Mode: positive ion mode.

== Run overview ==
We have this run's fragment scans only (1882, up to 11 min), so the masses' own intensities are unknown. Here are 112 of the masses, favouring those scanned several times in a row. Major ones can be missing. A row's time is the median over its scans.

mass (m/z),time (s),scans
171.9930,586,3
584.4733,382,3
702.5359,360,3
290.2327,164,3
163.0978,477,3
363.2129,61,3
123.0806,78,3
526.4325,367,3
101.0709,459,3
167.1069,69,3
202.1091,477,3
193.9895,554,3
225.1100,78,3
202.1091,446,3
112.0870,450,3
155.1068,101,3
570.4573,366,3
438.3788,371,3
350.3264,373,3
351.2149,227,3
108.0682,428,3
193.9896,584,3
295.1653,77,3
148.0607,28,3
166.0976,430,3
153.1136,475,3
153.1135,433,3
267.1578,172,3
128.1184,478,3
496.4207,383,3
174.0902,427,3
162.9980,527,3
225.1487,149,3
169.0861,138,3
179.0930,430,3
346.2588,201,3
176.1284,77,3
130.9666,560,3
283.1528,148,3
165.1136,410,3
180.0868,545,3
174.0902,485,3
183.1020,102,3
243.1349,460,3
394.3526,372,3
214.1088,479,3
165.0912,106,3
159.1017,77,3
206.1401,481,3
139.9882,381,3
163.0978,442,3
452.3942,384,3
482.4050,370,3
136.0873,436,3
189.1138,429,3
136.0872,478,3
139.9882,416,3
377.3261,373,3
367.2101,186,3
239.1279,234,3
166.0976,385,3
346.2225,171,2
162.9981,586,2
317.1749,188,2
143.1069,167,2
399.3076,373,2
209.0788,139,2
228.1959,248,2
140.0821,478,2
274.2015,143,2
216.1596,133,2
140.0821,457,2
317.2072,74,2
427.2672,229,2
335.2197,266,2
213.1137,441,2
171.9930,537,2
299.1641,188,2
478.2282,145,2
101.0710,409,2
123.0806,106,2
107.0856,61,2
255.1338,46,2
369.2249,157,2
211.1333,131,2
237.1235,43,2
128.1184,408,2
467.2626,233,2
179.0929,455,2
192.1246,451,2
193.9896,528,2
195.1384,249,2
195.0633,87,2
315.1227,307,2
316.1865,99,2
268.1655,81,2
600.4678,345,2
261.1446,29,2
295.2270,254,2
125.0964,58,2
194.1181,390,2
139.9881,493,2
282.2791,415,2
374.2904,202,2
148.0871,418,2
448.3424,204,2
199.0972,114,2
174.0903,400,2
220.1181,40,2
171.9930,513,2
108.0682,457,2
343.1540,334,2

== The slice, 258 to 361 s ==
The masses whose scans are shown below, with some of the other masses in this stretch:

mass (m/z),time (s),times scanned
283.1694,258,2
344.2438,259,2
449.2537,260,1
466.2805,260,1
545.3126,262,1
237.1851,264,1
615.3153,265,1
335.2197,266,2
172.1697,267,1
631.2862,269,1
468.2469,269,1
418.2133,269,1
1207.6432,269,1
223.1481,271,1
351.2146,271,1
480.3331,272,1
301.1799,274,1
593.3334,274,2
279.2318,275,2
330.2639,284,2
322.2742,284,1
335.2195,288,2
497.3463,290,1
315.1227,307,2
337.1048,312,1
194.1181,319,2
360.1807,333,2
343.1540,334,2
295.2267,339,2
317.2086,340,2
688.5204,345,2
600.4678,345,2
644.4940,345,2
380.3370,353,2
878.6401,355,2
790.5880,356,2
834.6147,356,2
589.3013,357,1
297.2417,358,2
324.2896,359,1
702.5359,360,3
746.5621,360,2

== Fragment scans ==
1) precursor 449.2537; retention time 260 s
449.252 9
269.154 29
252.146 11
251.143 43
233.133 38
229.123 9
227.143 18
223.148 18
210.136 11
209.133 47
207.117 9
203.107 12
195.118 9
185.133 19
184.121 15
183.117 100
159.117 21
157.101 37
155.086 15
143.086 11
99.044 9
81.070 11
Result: [M+H]+ of C25H36O7; a weak lead is CCC(C)(C)C(=O)OC1CC(C(=O)O)C=C2C=CC(C)C(CCC3CC(O)CC(=O)O3)C21 or something close to it.
Structure candidates for C25H36O7 [M+H]+, most likely first: 0.26 CCC(C)(C)C(=O)OC1CC(C(=O)O)C=C2C=CC(C)C(CCC3CC(O)CC(=O)O3)C21; 0.05 CCC(C)(C)C(=O)OC1(C(=O)O)CC=CC2=CCC(C)C(CCC3CC(O)CC(=O)O3)C21; 0.69 other

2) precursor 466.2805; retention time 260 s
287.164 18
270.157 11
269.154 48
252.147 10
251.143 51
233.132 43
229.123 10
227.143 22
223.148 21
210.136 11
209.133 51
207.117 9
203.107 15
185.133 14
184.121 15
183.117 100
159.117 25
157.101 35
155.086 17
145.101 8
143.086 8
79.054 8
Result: Comes out with scan 1, and together they fit one molecule, C25H36O7, as [M+H]+ there and [M+NH4]+ here. [M+NH4]+ of C25H36O7; a weak lead is CCC(C)(C)C(=O)OC1CC(C(=O)O)C=C2C=CC(C)C(CCC3CC(O)CC(=O)O3)C21 or something close to it.
Structure candidates for C25H36O7 [M+NH4]+, most likely first: 0.26 CCC(C)(C)C(=O)OC1CC(C(=O)O)C=C2C=CC(C)C(CCC3CC(O)CC(=O)O3)C21; 0.04 CCC(C)(C)C(=O)OC1(C(=O)O)CC=CC2=CCC(C)C(CCC3CC(O)CC(=O)O3)C21; 0.70 other

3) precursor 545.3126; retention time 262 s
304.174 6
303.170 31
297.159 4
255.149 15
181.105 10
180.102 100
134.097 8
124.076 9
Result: C32H41N4O4+; most likely C32H40N4O4 as [M+H]+. No structure assigned.

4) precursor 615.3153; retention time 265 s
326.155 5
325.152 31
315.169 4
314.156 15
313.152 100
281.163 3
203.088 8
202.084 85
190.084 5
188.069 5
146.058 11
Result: [M+Na]+ of C33H44N4O6, probably Urobilinogen, CCC1=C(C)C(Cc2[nH]c(Cc3[nH]c(CC4NC(=O)C(C)=C4CC)c(C)c3CCC(=O)O)c(CCC(=O)O)c2C)NC1=O. Class: Tetrapyrroles and derivatives.
Structure candidates for C33H44N4O6 [M+Na]+, most likely first: 0.73 Urobilinogen, CCC1=C(C)C(Cc2[nH]c(Cc3[nH]c(CC4NC(=O)C(C)=C4CC)c(C)c3CCC(=O)O)c(CCC(=O)O)c2C)NC1=O; 0.08 CCC1=C(C)C(Cc2[nH]c(Cc3[nH]c(CC4NC(=O)C(CC)=C4C)c(C)c3CCC(=O)O)c(CCC(=O)O)c2C)NC1=O; 0.19 other

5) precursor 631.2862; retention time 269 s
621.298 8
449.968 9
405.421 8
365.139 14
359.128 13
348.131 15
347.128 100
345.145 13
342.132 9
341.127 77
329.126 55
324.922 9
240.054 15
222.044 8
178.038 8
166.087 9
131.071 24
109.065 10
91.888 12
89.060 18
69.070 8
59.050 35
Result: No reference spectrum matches. Tentative formulas, best first: C32H43N2O11+, score 0.10. Fragments with one fitting formula: 131.071 C6H11O3+, 109.065 C7H9O+, 89.060 C4H9O2+, 69.070 C5H9+, 59.050 C3H7O+. Possible markers: 89.060 (polyethylene glycol unit).

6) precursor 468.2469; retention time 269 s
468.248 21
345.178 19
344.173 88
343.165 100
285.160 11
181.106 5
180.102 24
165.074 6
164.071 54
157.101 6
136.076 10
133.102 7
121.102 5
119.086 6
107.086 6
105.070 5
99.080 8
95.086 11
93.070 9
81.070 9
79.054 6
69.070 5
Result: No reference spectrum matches. Formula: undetermined. Fragments with one fitting formula: 136.076 C8H10NO+, 99.080 C6H11O+, 95.086 C7H11+, 93.070 C7H9+, 81.070 C6H9+.

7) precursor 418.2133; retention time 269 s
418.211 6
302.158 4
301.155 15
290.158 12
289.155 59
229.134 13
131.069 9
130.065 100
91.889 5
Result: C25H28N3O3+; most likely C25H27N3O3 as [M+H]+. No structure assigned.

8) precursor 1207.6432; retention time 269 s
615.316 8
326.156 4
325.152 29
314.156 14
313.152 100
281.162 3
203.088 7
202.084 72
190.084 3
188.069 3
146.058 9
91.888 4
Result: Appears at about the same time as scan 4, and together they fit one molecule, C33H44N4O6, as [M+Na]+ there and [2M+Na]+ here. So this ion is probably C66H88N8NaO12+.

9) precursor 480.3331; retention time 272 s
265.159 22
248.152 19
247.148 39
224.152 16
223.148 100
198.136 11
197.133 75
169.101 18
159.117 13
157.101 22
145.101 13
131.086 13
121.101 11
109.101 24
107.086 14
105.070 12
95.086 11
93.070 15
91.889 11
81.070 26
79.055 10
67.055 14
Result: Best ion formula, uncertain: C27H46NO6+.

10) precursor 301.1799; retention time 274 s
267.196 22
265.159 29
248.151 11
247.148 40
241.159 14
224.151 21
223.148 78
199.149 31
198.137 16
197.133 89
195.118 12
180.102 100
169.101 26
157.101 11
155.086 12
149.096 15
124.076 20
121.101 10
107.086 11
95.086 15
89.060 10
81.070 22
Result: The ion is C19H25O3+.
Structure candidates for C19H24O3 [M+H]+, most likely first: 0.39 Cc1ccc2c(c1)C=CC(C)C2CCC1CC(O)CC(=O)O1; 0.61 other

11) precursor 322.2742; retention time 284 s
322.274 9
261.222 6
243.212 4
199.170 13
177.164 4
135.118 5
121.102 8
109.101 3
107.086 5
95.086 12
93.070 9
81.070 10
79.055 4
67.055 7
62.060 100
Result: A weak lead: NAE 18:3, C20H35NO2, [M+H]+.

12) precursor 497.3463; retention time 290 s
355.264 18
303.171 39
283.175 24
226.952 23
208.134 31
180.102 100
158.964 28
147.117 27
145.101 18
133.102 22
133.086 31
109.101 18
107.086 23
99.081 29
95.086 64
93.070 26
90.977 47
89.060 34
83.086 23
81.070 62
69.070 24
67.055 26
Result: Best ion formula, uncertain: C28H49O7+. A better scan would help confirm this.

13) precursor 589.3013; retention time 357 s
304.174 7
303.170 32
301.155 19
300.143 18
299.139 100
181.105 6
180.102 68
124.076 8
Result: [M+H]+ of C33H40N4O6; a weak lead is C=CC1=C(C)C(Cc2[nH]c(Cc3[nH]c(C=C4NC(=O)C(C)=C4CC)c(C)c3CCC(=O)O)c(CCC(=O)O)c2C)NC1=O or something close to it. Class: Tetrapyrroles and derivatives.

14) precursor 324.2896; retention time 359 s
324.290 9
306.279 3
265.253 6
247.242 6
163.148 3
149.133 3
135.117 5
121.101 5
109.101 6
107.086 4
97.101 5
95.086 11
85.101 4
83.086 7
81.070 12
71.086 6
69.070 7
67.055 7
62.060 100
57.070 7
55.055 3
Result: A weak lead: NAE 18:2, C20H37NO2, [M+H]+.

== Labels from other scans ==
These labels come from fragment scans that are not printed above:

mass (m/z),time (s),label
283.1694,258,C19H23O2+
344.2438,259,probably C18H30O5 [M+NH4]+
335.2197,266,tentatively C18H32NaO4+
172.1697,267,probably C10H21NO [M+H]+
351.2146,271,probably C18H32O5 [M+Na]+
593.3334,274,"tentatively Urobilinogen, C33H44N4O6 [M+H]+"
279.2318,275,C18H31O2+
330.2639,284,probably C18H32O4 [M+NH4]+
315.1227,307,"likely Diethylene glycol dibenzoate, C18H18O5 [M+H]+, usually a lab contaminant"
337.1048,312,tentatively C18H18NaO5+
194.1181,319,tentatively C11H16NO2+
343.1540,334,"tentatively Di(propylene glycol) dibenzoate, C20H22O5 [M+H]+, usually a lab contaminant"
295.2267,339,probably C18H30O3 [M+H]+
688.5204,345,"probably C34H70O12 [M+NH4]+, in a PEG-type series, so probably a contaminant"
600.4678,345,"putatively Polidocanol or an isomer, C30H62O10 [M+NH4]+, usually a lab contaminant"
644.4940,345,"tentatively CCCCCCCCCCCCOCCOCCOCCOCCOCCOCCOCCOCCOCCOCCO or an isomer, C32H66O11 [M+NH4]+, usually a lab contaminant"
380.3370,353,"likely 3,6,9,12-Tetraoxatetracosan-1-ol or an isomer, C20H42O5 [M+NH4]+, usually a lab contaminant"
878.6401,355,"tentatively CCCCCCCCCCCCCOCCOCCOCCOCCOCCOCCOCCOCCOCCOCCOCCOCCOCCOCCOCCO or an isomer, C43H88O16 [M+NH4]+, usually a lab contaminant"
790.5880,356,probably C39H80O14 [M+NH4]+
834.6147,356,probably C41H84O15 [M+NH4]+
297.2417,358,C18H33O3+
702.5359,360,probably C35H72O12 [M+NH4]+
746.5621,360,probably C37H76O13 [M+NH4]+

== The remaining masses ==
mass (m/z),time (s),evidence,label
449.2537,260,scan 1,"tentatively CCC(C)(C)C(=O)OC1CC(C(=O)O)C=C2C=CC(C)C(CCC3CC(O)CC(=O)O3)C21 or an isomer, C25H36O7 [M+H]+"
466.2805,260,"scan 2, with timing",probably [M+NH4]+ of the molecule that gives 449.2537 (C25H36O7)
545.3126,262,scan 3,probably C32H40N4O4 [M+H]+
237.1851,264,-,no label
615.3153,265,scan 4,"likely Urobilinogen, C33H44N4O6 [M+Na]+"
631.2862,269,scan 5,no label
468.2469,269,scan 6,no label
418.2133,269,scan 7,probably C25H27N3O3 [M+H]+
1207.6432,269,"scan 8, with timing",probably [2M+Na]+ of the molecule that gives 615.3153 (likely Urobilinogen)
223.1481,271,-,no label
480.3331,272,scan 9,tentatively C27H46NO6+
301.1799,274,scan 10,C19H25O3+
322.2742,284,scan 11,"tentatively NAE 18:3, C20H35NO2 [M+H]+"
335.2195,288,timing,probably [M+Na]+ of the molecule that gives 330.2639 (C18H32O4)
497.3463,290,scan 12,tentatively C28H49O7+
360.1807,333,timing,"probably [M+NH4]+ of the molecule that gives 343.1540 (tentatively Di(propylene glycol) dibenzoate), usually a lab contaminant"
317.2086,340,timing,probably [M+Na]+ of the molecule that gives 295.2267 (C18H30O3)
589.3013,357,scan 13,"tentatively C=CC1=C(C)C(Cc2[nH]c(Cc3[nH]c(C=C4NC(=O)C(C)=C4CC)c(C)c3CCC(=O)O)c(CCC(=O)O)c2C)NC1=O or an isomer, C33H40N4O6 [M+H]+"
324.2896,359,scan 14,"tentatively NAE 18:2, C20H37NO2 [M+H]+"

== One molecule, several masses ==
- At 260 s, 2 masses probably come from one molecule, tentatively CCC(C)(C)C(=O)OC1CC(C(=O)O)C=C2C=CC(C)C(CCC3CC(O)CC(=O)O3)C21 or an isomer (C25H36O7): 449.2537 [M+H]+ and 466.2805 [M+NH4]+.
- At 265 s, 2 masses probably come from one molecule, likely Urobilinogen (C33H44N4O6): 615.3153 [M+Na]+ and 1207.6432 [2M+Na]+.
- At 284 s, 2 masses probably come from one molecule, C18H32O4: 330.2639 [M+NH4]+ and 335.2195 [M+Na]+.
- At 334 s, 2 masses probably come from one molecule, tentatively Di(propylene glycol) dibenzoate (C20H22O5), usually a lab contaminant: 343.1540 [M+H]+ and 360.1807 [M+NH4]+.
- At 339 s, 2 masses probably come from one molecule, C18H30O3: 295.2267 [M+H]+ and 317.2086 [M+Na]+.